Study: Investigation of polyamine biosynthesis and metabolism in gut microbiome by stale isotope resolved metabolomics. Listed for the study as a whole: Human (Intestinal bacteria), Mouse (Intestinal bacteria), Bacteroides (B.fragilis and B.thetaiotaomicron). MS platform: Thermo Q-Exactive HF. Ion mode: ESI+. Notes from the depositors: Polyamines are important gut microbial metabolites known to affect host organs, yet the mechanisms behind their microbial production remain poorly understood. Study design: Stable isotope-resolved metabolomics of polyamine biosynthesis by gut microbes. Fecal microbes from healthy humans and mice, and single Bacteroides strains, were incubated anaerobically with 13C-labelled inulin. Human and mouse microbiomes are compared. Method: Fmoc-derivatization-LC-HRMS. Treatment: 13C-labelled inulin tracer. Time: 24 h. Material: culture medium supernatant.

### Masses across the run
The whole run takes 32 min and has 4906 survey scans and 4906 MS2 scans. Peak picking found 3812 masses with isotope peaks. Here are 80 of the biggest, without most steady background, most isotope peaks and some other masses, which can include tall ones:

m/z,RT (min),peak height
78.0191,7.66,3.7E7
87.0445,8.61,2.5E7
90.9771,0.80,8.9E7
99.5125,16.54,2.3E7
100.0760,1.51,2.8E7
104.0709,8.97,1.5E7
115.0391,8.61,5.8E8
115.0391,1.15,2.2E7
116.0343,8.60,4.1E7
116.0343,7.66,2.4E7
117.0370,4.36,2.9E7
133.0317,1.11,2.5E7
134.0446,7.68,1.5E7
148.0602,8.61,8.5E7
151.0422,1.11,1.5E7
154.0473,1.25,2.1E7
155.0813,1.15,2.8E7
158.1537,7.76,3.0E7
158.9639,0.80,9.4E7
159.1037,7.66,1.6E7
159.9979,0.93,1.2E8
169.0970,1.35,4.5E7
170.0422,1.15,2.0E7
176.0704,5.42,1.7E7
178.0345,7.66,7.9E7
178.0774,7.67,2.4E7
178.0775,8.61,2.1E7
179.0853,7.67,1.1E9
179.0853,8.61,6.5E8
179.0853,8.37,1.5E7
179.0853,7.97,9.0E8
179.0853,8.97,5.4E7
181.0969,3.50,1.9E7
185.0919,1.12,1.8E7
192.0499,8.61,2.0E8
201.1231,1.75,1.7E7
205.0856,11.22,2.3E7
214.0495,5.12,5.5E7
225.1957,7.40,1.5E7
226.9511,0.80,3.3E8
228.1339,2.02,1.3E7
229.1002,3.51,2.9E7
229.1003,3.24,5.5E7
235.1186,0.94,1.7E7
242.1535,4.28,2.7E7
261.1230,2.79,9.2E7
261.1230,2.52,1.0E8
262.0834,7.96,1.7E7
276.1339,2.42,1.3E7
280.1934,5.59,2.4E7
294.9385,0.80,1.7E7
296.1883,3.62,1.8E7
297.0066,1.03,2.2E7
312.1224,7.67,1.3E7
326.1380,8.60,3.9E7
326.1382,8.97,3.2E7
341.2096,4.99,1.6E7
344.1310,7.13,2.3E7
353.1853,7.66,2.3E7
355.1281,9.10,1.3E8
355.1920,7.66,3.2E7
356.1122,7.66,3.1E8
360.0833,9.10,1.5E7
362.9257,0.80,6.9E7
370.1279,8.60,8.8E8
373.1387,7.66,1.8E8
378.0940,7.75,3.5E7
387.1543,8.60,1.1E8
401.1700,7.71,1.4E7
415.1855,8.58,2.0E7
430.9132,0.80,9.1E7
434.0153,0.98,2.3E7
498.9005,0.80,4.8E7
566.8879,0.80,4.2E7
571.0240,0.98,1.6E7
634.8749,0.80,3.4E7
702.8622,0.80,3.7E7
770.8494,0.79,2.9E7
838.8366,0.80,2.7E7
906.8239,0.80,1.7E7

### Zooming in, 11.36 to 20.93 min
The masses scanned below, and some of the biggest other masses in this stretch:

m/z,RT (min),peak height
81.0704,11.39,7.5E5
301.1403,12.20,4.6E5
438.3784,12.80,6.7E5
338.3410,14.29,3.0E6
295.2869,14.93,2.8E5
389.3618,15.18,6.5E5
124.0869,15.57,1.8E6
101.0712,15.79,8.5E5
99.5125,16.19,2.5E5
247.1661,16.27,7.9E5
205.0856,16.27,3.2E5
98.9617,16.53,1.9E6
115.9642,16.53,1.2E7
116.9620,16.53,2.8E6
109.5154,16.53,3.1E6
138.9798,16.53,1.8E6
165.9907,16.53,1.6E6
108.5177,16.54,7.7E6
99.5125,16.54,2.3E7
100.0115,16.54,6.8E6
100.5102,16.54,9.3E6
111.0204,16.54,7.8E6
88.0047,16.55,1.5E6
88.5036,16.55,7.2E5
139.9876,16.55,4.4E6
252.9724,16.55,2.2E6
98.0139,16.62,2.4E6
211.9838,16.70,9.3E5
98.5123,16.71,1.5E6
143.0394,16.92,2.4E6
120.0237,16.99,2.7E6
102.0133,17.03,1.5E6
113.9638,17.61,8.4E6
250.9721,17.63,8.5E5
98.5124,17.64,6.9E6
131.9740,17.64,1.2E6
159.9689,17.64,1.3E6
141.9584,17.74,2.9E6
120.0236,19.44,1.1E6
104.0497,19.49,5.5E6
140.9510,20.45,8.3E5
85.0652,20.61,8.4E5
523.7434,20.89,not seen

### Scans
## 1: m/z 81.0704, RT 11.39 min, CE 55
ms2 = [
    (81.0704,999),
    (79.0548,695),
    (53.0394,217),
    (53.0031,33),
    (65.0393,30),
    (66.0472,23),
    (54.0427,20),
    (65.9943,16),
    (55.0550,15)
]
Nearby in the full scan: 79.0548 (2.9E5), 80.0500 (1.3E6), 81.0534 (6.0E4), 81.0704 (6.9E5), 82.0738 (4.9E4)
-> Neutral losses: C2H4 to 53.0394. Small ions: 79.0548 C6H7+. No confident formula. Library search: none.

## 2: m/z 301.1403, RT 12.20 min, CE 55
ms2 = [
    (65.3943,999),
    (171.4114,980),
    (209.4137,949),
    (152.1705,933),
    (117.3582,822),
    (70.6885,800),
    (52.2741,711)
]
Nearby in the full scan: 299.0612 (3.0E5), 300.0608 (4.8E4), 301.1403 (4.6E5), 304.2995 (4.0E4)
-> Ion formula probably C16H22NaO4+. A better scan would help confirm this. Some main peaks are unassigned, so the spectrum may be mixed.

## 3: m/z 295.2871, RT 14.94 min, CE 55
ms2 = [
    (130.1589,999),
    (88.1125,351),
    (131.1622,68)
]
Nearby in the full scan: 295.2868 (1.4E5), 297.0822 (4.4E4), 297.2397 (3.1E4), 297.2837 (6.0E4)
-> Small ions: 130.1589 C8H20N+, 88.1125 C5H14N+. No confident formula. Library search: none.

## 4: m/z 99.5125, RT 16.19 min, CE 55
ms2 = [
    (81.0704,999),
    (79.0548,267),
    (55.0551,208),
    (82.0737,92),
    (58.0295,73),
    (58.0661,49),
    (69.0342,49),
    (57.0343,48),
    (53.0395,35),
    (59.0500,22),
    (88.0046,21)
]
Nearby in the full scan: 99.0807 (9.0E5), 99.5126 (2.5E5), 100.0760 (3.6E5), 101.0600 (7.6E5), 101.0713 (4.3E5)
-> No confident formula. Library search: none. The spectrum may be mixed.

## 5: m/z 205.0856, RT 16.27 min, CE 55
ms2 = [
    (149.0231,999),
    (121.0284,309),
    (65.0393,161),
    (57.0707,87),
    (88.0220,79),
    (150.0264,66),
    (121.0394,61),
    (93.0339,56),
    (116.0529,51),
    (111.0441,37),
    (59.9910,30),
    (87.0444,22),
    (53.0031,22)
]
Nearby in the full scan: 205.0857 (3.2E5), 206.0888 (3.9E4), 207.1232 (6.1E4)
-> Likely Monobutyl phthalate, CCCCOC(=O)c1ccccc1C(=O)O or a close isomer (C12H14O4, [M+H-H2O]+). Likely class: Benzene and substituted derivatives.
Peaks: 57.0707 C4H9+; 65.0393 C5H5+; 93.0339 C6H5O+; 121.0284 C7H5O2+; 149.0231 C8H5O3+
Chance of each structure for C12H14O4 [M+H-H2O]+: Monobutyl phthalate, CCCCOC(=O)c1ccccc1C(=O)O: 0.45; something else: 0.55

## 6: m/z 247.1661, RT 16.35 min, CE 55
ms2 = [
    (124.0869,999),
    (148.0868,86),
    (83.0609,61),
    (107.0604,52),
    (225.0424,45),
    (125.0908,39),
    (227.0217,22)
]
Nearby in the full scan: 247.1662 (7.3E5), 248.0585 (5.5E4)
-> Ion formula probably C12H19N6+.
Peaks: 83.0609 C4H7N2+; 107.0604 C6H7N2+; 124.0869 C6H10N3+; 148.0868 C8H10N3+

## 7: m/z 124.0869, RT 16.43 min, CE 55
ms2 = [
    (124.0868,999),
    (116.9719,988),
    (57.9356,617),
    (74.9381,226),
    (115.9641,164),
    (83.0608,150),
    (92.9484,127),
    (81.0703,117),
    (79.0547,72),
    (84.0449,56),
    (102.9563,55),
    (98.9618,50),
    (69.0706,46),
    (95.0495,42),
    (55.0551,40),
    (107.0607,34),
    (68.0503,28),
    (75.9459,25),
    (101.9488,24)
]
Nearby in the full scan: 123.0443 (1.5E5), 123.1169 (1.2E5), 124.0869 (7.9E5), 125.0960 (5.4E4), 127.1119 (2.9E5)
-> Reads as inorganic or metal-containing ion.

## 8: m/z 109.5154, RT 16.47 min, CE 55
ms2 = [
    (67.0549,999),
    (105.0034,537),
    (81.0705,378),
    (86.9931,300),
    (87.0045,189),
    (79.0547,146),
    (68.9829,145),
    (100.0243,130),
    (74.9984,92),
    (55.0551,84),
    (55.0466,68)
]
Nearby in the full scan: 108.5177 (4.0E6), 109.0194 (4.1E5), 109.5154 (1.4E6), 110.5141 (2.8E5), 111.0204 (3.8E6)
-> No confident formula. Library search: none.

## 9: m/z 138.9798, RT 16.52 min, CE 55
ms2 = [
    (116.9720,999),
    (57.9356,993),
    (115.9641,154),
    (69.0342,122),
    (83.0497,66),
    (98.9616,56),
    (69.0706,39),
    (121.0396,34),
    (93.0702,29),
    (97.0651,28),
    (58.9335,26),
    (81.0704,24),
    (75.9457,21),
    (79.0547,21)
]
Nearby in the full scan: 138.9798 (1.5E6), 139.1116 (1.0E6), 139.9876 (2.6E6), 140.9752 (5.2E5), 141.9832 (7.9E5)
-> Reads as inorganic or metal-containing ion.

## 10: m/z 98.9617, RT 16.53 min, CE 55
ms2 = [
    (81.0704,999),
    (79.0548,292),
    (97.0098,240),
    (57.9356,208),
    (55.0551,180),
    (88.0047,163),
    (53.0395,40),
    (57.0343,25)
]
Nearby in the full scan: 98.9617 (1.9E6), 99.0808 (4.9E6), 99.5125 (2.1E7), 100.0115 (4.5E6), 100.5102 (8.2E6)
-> No confident formula. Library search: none. The spectrum may be mixed.

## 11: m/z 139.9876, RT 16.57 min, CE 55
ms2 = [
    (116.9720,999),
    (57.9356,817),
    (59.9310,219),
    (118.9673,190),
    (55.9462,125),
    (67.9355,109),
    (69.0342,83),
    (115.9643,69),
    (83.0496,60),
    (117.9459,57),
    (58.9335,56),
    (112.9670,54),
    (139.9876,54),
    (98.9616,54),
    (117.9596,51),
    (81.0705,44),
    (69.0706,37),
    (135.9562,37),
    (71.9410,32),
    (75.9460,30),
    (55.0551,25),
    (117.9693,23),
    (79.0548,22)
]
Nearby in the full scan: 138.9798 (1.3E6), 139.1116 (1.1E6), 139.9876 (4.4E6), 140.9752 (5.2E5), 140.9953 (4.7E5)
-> Reads as inorganic or metal-containing ion.

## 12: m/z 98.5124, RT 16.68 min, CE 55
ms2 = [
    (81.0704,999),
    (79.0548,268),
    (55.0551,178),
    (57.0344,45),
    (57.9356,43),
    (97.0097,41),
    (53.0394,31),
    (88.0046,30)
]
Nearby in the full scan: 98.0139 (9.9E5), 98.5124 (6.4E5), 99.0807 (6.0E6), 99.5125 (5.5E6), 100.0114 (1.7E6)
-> No confident formula. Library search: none. The spectrum may be mixed.

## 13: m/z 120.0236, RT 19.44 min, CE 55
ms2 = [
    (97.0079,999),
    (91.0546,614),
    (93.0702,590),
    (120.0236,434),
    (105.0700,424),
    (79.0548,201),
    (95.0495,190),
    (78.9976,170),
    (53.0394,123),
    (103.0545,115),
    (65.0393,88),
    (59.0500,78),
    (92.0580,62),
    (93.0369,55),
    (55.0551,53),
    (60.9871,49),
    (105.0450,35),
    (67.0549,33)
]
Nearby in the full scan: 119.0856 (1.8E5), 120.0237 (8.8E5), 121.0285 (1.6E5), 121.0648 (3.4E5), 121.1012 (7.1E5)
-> No confident formula. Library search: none.

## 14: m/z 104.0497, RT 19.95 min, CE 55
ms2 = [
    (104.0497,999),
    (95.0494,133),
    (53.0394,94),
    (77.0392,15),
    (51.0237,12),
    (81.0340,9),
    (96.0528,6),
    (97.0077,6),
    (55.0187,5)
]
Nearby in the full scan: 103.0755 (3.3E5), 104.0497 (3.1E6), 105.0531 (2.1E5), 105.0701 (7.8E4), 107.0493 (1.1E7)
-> Composition C7H6N+; not identified further.

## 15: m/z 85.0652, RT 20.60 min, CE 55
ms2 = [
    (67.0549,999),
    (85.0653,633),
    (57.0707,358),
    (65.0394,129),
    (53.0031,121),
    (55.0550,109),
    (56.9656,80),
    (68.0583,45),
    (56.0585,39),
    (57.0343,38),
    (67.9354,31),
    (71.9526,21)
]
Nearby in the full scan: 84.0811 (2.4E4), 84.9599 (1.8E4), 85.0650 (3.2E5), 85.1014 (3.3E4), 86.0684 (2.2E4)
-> Neutral losses: H2O to 67.0549, CO to 57.0707, CH2O to 55.0550. No confident formula. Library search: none.

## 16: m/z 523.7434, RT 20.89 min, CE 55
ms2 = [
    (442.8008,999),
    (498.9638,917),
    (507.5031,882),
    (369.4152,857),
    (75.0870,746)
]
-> Reads as inorganic or metal-containing ion.

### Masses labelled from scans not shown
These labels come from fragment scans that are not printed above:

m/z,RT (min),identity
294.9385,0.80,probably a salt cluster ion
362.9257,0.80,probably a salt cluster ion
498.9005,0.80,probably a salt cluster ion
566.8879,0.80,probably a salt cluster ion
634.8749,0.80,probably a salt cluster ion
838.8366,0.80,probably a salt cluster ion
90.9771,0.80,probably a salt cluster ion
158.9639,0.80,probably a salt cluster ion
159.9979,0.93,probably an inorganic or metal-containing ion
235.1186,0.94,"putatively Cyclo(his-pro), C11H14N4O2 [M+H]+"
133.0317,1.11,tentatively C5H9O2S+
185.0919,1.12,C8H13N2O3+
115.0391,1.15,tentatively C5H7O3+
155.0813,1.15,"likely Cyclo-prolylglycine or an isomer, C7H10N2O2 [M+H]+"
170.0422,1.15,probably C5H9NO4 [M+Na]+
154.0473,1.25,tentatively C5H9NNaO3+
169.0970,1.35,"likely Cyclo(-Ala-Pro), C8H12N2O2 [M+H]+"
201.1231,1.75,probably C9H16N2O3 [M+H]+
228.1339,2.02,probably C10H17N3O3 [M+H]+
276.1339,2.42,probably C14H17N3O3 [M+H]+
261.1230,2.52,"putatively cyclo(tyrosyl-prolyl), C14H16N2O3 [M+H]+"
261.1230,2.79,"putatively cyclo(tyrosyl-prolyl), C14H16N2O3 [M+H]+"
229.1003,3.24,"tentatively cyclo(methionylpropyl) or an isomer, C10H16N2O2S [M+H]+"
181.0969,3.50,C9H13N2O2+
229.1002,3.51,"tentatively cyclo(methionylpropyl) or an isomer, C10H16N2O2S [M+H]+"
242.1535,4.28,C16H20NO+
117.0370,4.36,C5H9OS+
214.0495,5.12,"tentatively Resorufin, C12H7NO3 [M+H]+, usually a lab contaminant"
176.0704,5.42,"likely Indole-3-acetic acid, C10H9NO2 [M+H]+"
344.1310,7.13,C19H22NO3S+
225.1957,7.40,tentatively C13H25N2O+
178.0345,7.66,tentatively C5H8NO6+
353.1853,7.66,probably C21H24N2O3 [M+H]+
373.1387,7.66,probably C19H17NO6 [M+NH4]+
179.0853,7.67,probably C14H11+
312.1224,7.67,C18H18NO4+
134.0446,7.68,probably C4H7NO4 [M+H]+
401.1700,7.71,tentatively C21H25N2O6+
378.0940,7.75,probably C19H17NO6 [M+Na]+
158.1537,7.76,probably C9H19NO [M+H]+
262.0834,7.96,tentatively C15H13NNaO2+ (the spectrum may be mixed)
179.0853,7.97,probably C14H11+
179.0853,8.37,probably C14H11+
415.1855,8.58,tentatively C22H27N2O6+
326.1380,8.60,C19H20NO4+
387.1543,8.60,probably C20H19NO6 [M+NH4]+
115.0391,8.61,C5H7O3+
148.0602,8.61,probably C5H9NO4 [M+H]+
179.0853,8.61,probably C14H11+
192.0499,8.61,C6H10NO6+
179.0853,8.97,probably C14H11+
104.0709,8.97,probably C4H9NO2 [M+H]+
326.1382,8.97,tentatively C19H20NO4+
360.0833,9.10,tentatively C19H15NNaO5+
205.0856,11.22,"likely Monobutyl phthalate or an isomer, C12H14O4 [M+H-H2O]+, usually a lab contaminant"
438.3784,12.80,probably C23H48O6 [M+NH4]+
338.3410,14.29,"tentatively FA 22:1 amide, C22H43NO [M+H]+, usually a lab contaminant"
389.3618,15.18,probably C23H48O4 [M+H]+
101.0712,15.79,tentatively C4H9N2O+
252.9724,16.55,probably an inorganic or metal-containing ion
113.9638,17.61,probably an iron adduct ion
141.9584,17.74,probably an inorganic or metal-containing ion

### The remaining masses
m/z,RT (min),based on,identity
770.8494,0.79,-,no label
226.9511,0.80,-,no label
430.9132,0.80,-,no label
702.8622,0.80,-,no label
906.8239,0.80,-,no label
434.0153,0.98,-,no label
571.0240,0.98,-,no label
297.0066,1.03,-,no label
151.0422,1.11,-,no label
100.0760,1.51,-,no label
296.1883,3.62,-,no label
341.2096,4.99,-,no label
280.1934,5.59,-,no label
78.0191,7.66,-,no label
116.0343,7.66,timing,probably [M+H-H2O]+ of the molecule that gives 134.0446 (C4H7NO4)
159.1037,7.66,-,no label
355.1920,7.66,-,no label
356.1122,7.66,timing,probably [M+H]+ of the molecule that gives 373.1387 (C19H17NO6)
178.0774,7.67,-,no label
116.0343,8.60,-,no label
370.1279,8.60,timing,probably [M+H]+ of the molecule that gives 387.1543 (C20H19NO6)
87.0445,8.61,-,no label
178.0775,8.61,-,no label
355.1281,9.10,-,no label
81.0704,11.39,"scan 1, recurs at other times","no label (perhaps background, or a peak's tail)"
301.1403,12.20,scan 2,tentatively C16H22NaO4+ (the spectrum may be mixed)
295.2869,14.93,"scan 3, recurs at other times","no label (perhaps background, or a peak's tail)"
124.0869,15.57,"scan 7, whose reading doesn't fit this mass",no label
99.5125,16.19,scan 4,no label
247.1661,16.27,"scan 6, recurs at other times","tentatively C12H19N6+ (perhaps background, or a peak's tail)"
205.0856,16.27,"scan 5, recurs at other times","likely Monobutyl phthalate or an isomer, C12H14O4 [M+H-H2O]+, usually a lab contaminant (perhaps background, or a peak's tail)"
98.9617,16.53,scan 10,no label
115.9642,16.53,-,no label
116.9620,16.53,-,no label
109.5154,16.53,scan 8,no label
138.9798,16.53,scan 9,probably an inorganic or metal-containing ion
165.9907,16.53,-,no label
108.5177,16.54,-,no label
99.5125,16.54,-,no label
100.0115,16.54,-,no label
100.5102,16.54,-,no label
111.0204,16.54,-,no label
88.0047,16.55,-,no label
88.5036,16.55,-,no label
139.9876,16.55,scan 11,probably an inorganic or metal-containing ion
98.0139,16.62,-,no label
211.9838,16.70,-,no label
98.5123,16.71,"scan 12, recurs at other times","no label (perhaps background, or a peak's tail)"
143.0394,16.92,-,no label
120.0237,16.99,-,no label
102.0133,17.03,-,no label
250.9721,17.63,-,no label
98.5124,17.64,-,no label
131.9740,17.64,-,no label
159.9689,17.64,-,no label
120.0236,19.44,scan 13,no label
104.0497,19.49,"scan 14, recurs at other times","probably C7H6N+ (perhaps background, or a peak's tail)"
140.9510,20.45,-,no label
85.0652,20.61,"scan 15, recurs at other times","no label (perhaps background, or a peak's tail)"
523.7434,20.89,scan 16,"probably an inorganic or metal-containing ion (not in the survey scan, so doubtful)"

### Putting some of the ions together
- At 7.66 min, 2 masses probably come from one molecule, C19H17NO6: 373.1387 [M+NH4]+ and 356.1122 [M+H]+.
- At 7.68 min, 2 masses probably come from one molecule, C4H7NO4: 134.0446 [M+H]+ and 116.0343 [M+H-H2O]+.
- At 8.60 min, 2 masses probably come from one molecule, C20H19NO6: 387.1543 [M+NH4]+ and 370.1279 [M+H]+.